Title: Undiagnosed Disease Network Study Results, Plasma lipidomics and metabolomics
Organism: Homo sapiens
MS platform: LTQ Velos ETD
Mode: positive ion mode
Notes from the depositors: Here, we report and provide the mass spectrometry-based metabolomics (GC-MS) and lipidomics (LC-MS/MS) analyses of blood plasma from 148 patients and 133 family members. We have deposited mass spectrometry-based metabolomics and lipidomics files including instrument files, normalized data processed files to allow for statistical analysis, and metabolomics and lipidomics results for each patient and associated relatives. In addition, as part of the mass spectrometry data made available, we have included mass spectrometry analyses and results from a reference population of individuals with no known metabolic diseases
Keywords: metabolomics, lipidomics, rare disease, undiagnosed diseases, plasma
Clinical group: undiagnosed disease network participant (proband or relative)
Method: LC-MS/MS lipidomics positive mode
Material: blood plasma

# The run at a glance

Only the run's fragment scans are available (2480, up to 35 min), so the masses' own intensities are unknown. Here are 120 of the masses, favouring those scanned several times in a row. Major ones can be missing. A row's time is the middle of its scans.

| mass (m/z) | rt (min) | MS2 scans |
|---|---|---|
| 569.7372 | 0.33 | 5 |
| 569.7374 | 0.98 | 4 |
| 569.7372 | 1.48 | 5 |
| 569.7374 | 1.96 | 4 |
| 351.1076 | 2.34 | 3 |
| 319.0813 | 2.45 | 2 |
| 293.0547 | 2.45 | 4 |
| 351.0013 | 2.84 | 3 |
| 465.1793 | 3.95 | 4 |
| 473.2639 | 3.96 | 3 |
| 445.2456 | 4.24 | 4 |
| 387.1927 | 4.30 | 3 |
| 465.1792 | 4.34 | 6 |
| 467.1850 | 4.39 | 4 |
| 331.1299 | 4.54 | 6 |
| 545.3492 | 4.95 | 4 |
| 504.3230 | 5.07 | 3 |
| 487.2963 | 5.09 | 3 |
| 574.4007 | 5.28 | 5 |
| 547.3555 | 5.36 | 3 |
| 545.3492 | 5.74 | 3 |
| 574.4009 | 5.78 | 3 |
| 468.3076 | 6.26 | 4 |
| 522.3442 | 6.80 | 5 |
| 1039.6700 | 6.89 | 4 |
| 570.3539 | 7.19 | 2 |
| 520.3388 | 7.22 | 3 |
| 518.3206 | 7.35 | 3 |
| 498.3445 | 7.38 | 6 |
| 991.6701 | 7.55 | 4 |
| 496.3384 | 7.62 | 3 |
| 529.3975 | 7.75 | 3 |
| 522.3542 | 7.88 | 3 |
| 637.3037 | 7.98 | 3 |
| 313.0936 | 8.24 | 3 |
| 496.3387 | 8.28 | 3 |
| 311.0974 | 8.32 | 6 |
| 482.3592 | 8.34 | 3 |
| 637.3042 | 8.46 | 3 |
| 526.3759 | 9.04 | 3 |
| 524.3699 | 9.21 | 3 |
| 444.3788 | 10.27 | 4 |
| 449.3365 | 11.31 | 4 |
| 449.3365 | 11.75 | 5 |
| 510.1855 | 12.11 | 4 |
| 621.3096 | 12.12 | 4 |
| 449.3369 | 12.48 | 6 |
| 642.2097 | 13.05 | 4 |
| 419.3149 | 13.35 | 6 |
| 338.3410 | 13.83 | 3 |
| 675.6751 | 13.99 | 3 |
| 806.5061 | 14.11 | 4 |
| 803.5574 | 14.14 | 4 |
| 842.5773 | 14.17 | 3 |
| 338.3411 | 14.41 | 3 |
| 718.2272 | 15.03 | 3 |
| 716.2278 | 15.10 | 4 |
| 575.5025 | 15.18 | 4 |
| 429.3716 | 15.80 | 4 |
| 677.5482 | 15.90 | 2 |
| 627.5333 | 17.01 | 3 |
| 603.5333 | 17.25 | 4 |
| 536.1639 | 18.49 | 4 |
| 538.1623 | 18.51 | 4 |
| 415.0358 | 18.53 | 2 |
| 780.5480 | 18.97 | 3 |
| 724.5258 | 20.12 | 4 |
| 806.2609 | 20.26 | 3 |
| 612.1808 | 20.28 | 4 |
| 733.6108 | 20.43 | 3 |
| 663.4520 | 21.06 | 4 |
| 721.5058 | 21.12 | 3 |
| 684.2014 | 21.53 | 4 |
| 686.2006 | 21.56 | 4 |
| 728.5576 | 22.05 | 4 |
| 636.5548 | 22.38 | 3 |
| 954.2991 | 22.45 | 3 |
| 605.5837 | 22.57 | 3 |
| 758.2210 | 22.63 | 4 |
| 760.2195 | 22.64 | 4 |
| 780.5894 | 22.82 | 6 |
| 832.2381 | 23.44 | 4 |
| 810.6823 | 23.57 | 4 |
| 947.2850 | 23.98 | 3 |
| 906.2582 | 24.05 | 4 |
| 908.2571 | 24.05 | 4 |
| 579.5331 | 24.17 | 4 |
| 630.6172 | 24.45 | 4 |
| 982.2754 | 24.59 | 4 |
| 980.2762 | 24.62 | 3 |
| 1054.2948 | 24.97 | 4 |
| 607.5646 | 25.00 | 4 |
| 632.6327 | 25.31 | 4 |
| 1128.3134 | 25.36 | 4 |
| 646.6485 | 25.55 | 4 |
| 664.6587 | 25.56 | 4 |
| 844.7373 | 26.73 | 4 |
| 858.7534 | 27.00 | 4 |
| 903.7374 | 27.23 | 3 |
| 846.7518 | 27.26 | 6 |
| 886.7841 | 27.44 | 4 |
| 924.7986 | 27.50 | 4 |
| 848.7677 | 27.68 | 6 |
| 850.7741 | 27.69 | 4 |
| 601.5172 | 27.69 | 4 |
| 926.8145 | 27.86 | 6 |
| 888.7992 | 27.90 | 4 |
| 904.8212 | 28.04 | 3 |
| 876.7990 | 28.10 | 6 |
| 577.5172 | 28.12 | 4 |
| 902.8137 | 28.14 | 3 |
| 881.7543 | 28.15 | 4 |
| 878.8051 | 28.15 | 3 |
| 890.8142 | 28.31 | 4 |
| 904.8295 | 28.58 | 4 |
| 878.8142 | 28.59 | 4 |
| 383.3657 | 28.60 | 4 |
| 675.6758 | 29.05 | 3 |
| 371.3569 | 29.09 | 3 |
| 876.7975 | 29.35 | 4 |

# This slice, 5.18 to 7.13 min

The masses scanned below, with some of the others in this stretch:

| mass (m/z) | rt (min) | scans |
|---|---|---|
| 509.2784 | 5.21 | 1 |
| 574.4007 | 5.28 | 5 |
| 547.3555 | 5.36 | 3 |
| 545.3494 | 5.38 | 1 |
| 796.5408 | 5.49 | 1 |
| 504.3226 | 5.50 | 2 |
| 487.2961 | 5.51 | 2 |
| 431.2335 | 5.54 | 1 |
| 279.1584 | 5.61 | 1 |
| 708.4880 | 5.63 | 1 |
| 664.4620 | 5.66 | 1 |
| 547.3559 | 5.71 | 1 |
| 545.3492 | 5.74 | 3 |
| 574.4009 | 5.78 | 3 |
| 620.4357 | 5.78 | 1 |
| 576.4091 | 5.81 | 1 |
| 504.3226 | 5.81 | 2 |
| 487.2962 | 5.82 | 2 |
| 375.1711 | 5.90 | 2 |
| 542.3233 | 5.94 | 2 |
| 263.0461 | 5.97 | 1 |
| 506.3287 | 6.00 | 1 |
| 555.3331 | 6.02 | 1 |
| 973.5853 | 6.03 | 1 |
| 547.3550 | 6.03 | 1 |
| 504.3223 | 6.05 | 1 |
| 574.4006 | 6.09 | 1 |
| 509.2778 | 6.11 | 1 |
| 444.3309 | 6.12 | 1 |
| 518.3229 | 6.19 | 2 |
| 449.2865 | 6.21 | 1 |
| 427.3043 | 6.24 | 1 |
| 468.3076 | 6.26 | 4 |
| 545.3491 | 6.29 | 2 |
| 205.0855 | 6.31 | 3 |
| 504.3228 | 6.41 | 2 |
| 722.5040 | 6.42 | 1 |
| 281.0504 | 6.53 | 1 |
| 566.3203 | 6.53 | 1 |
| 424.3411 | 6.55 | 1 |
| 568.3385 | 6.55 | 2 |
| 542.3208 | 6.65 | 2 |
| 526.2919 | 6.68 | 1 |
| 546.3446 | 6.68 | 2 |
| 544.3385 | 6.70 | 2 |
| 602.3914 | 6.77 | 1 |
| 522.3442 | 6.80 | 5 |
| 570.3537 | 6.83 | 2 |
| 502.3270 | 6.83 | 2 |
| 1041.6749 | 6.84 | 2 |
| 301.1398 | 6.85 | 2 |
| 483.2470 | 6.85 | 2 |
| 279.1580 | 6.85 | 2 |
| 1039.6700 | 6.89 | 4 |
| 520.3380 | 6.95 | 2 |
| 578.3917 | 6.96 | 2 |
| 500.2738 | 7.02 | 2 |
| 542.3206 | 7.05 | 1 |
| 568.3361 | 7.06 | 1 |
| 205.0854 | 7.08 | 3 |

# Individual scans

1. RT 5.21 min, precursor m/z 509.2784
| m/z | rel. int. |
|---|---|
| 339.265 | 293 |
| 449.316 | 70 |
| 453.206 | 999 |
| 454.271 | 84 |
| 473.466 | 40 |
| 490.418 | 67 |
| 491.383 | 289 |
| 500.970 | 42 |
Composition C29H43NaO4P+; not identified further. This ion alone may not settle the call.

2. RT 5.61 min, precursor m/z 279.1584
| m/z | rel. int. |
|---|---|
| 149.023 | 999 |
C16H23O4+; most likely C16H22O4 as [M+H]+. No structure assigned. Likely class: Benzene and substituted derivatives.
Assigned peaks:
  149.023 C8H5O3+

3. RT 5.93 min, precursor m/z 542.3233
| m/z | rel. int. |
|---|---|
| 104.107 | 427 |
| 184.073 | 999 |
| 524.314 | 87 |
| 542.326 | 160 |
LPC 20:5, C28H48NO7P, [M+H]+; lysophosphatidylcholine by its class-specific fragments.
Assigned peaks:
  104.107 C5H14NO+
  184.073 C5H15NO4P+
  524.314 C28H47NO6P+
  542.326 precursor

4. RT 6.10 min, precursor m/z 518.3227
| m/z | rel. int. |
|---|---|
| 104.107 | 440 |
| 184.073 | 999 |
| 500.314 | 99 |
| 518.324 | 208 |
Level 3: LPC 18:3 | C26H48NO7P | [M+H]+. The chain is known only by its carbons and double bonds.
Assigned peaks:
  104.107 C5H14NO+
  184.073 C5H15NO4P+
  500.314 C26H47NO6P+
  518.324 precursor

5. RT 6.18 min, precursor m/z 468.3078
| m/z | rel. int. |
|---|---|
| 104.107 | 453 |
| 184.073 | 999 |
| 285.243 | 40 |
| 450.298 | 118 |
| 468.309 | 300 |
lysophosphatidylcholine; LPC 14:0; C22H46NO7P; [M+H]+.
Assigned peaks:
  104.107 C5H14NO+
  184.073 C5H15NO4P+
  450.298 C22H45NO6P+
  468.309 precursor

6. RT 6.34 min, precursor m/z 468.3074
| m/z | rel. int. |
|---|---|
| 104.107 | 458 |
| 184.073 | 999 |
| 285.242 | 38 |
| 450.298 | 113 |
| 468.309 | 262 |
LPC 14:0, C22H46NO7P, [M+H]+; lysophosphatidylcholine by its class-specific fragments. Branching and the place of the chain on the backbone are not determined.
Assigned peaks:
  104.107 C5H14NO+
  184.073 C5H15NO4P+
  450.298 C22H45NO6P+
  468.309 precursor

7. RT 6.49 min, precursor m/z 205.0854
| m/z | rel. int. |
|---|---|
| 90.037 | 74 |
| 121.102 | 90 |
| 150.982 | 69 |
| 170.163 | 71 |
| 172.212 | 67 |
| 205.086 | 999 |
Ion formula probably C12H13O3+. This scan alone may not settle the call.

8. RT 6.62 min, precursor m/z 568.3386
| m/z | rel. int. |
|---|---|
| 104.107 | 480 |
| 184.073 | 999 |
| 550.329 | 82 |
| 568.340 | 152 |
[M+H]+ of LPC 22:6, C30H50NO7P (rule-based lipid annotation).
Assigned peaks:
  104.107 C5H14NO+
  184.073 C5H15NO4P+
  550.329 C30H49NO6P+
  568.340 precursor

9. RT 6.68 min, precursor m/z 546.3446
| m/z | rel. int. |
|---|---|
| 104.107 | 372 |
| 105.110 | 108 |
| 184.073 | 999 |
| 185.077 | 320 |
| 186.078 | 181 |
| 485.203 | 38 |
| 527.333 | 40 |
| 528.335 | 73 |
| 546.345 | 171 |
Ion formula probably C28H51NO7P+. What was isolated is the M+2 isotope of that ion.

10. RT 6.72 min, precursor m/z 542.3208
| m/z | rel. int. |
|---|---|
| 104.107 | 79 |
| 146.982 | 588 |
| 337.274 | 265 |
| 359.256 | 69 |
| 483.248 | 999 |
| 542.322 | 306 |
C26H50NNaO7P+; most likely C26H50NO7P as [M+Na]+. No structure assigned.
Assigned peaks:
  104.107 C5H14NO+
  146.982 C2H5NaO4P+
  337.274 C21H37O3+
  359.256 C21H36NaO3+
  483.248 C23H41NaO7P+
  542.322 precursor

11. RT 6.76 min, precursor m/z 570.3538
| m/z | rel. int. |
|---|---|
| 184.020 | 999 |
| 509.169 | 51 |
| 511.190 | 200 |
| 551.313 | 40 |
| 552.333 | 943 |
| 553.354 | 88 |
Composition C30H53NO7P+; not identified further. This scan alone may not settle the call. Some main peaks are unassigned, so the spectrum may be mixed.

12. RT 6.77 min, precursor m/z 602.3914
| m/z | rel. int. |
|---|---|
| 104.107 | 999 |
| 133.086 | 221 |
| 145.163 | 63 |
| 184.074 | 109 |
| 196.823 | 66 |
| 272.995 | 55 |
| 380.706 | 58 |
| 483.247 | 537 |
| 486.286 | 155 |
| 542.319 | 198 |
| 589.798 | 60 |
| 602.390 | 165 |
Small ions: 133.086 C6H13O3+, 104.107 C5H14NO+. Often a marker: 133.086 (polyethylene glycol unit), 104.107 (choline); isomers are possible. No formula scored well. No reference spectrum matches.

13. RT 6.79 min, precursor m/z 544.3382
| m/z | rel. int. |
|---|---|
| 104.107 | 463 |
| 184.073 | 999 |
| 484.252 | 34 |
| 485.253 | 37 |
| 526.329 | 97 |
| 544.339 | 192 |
Fragments are those of a lysophosphatidylcholine. Mass fits LPC 20:4, C28H50NO7P, as [M+H]+.
Assigned peaks:
  104.107 C5H14NO+
  184.073 C5H15NO4P+
  526.329 C28H49NO6P+
  544.339 precursor

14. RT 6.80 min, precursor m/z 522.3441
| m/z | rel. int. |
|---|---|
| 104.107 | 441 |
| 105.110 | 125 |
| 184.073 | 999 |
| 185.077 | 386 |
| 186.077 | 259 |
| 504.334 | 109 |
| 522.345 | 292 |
Precursor loses H2O to 504.334. Small ions: 104.107 C5H14NO+. Often a marker: 104.107 (choline); isomers are possible. No formula scored well. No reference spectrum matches.

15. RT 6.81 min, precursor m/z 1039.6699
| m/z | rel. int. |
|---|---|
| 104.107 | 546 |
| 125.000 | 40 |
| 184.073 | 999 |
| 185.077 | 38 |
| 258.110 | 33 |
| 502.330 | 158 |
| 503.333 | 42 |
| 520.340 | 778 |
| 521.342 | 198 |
Ion formula probably C52H101N2O14P2+. Likely class: Glycerophospholipids.
Assigned peaks:
  104.107 C5H14NO+
  125.000 C2H6O4P+
  184.073 C5H15NO4P+

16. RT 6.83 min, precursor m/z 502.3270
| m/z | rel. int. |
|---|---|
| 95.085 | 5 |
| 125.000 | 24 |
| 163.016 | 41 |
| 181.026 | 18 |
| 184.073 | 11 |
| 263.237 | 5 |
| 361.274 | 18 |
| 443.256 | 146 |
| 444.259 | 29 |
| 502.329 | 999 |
Ion formula probably C26H49NO6P+.
Assigned peaks:
  125.000 C2H6O4P+
  163.016 C5H8O4P+
  181.026 C5H10O5P+
  184.073 C5H15NO4P+
  361.274 C23H37O3+
  443.256 C23H40O6P+
  502.329 precursor

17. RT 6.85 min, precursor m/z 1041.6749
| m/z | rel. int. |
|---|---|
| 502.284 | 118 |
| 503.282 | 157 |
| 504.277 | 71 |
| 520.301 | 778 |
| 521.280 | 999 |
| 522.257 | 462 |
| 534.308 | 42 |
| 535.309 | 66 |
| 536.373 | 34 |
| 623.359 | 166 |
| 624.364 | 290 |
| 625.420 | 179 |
Ion formula probably C52H101N2O14P2+. What was isolated is the M+2 isotope of that ion.

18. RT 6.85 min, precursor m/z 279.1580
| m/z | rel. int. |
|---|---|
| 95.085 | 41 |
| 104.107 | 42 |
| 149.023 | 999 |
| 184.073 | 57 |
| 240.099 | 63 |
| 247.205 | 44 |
Tentatively Dibutyl phthalate, CCCCOC(=O)c1ccccc1C(=O)OCCCC or a related isomer (C16H22O4, [M+H]+).
Assigned peaks:
  95.085 C7H11+
  149.023 C8H5O3+

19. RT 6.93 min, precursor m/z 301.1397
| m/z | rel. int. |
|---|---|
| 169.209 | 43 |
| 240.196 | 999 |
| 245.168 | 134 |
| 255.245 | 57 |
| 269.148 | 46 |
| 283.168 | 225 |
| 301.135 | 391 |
Ion formula probably C16H22NaO4+. This scan alone may not settle the call. Some main peaks are unassigned, so the spectrum may be mixed.

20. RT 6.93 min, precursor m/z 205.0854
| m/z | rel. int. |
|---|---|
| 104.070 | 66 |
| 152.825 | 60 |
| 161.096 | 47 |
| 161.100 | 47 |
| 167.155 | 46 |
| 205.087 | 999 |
Ion formula probably C12H13O3+.

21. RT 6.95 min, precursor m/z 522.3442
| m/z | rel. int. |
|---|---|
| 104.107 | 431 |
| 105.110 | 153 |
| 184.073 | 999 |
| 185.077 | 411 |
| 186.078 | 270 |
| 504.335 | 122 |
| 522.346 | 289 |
Ion formula probably C26H51NO7P+. What was isolated is the M+2 isotope of that ion.

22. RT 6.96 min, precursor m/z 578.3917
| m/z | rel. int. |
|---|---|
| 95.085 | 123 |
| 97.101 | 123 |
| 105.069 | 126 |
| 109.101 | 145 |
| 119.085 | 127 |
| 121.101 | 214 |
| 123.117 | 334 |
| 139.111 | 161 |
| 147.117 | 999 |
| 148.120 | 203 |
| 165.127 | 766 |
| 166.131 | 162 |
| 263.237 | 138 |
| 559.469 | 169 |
Small ions: 165.127 C11H17O+, 147.117 C11H15+, 139.111 C9H15O+, 123.117 C9H15+, 121.101 C9H13+, 109.101 C8H13+, 105.069 C8H9+, 97.101 C7H13+, 95.085 C7H11+. No formula scored well. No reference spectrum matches.

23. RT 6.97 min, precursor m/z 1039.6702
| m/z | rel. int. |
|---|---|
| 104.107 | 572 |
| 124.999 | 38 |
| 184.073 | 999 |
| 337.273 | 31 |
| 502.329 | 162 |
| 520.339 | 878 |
Ion formula probably C52H101N2O14P2+. Likely class: Glycerophospholipids.
Assigned peaks:
  104.107 C5H14NO+
  184.073 C5H15NO4P+

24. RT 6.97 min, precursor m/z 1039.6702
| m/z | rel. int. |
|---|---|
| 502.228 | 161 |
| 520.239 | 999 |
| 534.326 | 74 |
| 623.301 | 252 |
Ion formula probably C52H101N2O14P2+. This scan alone may not settle the call. Some main peaks are unassigned, so the spectrum may be mixed.

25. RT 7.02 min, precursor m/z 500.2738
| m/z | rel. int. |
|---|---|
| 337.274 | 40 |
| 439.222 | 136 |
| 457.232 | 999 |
Tentatively the lipid LPE 18:2 (C23H44NO7P, [M+Na]+).
Assigned peaks:
  337.274 C21H37O3+
  439.222 C21H37NaO6P+
  457.232 C21H39NaO7P+

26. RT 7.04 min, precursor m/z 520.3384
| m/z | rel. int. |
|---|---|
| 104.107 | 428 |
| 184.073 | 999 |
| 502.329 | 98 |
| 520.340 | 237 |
Lipid: LPC 18:2 (C26H50NO7P, [M+H]+).
Assigned peaks:
  104.107 C5H14NO+
  184.073 C5H15NO4P+
  502.329 C26H49NO6P+
  520.340 precursor

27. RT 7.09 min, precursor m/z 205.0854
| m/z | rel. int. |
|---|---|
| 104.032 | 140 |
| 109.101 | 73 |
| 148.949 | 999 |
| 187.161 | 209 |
Ion formula probably C12H13O3+. This scan alone may not settle the call. Some main peaks are unassigned, so the spectrum may be mixed.

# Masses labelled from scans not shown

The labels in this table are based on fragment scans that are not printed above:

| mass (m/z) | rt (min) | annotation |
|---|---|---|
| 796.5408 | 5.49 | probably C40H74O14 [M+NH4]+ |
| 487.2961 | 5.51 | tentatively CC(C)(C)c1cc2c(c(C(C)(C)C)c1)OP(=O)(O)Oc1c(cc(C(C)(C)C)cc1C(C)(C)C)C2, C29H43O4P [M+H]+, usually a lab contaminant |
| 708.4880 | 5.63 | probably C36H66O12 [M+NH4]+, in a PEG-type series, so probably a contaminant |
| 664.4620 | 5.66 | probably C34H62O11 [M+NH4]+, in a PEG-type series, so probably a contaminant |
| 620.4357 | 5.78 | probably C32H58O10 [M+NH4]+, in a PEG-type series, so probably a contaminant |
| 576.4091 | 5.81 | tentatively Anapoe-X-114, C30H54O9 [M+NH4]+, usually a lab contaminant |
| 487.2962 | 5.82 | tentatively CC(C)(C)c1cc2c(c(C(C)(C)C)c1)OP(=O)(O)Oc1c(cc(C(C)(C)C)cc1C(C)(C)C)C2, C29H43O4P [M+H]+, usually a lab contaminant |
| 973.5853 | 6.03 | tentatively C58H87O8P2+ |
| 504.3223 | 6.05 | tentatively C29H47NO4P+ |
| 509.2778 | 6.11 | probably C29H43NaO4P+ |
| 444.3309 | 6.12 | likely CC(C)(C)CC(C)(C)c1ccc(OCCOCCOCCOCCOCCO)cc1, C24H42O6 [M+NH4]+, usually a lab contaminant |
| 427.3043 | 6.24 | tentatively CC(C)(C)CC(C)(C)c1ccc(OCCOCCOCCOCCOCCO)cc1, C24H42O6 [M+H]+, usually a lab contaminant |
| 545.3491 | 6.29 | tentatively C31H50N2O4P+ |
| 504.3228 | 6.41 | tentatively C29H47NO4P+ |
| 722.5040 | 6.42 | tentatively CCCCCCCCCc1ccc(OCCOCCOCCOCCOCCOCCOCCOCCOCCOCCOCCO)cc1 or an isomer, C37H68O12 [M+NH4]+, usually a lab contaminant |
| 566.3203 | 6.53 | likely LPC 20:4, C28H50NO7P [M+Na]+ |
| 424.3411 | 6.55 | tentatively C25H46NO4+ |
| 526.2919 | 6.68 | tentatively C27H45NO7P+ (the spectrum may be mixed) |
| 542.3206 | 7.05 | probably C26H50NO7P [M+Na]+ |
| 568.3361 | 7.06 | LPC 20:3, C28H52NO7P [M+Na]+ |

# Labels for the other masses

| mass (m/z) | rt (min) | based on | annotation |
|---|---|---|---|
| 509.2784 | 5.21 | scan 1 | probably C29H43NaO4P+ |
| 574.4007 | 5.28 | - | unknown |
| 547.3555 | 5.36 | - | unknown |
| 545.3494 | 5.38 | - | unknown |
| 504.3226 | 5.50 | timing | probably [M+NH4]+ of the molecule that gives 487.2961 (C29H43O4P), usually a lab contaminant |
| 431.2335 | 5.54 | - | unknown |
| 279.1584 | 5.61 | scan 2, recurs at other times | probably C16H22O4 [M+H]+ (perhaps background, or a peak's tail) |
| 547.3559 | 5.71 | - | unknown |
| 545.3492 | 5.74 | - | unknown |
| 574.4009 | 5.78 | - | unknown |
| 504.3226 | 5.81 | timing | probably [M+NH4]+ of the molecule that gives 487.2962 (C29H43O4P), usually a lab contaminant |
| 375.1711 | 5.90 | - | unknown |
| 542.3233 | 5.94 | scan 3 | LPC 20:5, C28H48NO7P [M+H]+ |
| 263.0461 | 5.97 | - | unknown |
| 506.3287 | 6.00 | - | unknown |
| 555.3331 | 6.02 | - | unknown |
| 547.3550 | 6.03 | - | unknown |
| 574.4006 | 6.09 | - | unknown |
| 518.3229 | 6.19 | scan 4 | LPC 18:3, C26H48NO7P [M+H]+ |
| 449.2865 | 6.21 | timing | probably [M+Na]+ of the molecule that gives 427.3043 (tentatively CC(C)(C)CC(C)(C)c1ccc(OCCOCCOCCOCCOCCO)cc1), usually a lab contaminant |
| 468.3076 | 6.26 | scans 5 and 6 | LPC 14:0, C22H46NO7P [M+H]+ |
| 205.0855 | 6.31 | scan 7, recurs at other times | tentatively C12H13O3+ (perhaps background, or a peak's tail) |
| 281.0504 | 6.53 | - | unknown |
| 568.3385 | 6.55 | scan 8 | LPC 22:6, C30H50NO7P [M+H]+ |
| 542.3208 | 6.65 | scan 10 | probably C26H50NO7P [M+Na]+ |
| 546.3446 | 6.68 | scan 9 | perhaps an isotope peak of C28H51NO7P+ |
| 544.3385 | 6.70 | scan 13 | LPC 20:4, C28H50NO7P [M+H]+ |
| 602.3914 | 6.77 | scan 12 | unknown |
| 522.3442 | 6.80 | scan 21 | perhaps an isotope peak of C26H51NO7P+ |
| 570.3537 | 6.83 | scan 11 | probably C30H53NO7P+ (the spectrum may be mixed) |
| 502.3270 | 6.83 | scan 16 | tentatively C26H49NO6P+ |
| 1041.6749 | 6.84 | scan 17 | perhaps an isotope peak of C52H101N2O14P2+ |
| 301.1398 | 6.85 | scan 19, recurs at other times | tentatively C16H22NaO4+ (the spectrum may be mixed) (perhaps background, or a peak's tail) |
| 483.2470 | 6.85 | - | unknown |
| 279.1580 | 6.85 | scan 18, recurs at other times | tentatively Dibutyl phthalate or an isomer, C16H22O4 [M+H]+, usually a lab contaminant (perhaps background, or a peak's tail) |
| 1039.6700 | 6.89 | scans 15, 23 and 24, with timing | probably [2M+H]+ of the molecule that gives 520.3380 (LPC 18:2) |
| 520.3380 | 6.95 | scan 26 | LPC 18:2, C26H50NO7P [M+H]+ |
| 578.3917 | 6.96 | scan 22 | unknown |
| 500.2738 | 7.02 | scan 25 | tentatively LPE 18:2, C23H44NO7P [M+Na]+ |
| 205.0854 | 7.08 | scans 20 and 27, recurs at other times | tentatively C12H13O3+ (perhaps background, or a peak's tail) |

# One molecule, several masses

- At 5.51 min, 2 masses probably come from one molecule, tentatively CC(C)(C)c1cc2c(c(C(C)(C)C)c1)OP(=O)(O)Oc1c(cc(C(C)(C)C)cc1C(C)(C)C)C2 (C29H43O4P), usually a lab contaminant: 487.2961 [M+H]+ and 504.3226 [M+NH4]+.
- At 5.82 min, 2 masses probably come from one molecule, tentatively CC(C)(C)c1cc2c(c(C(C)(C)C)c1)OP(=O)(O)Oc1c(cc(C(C)(C)C)cc1C(C)(C)C)C2 (C29H43O4P), usually a lab contaminant: 487.2962 [M+H]+ and 504.3226 [M+NH4]+.
- At 6.24 min, 2 masses probably come from one molecule, tentatively CC(C)(C)CC(C)(C)c1ccc(OCCOCCOCCOCCOCCO)cc1 (C24H42O6), usually a lab contaminant: 427.3043 [M+H]+ and 449.2865 [M+Na]+.
- At 6.95 min, 2 masses probably come from one molecule, LPC 18:2 (C26H50NO7P): 520.3380 [M+H]+ and 1039.6700 [2M+H]+.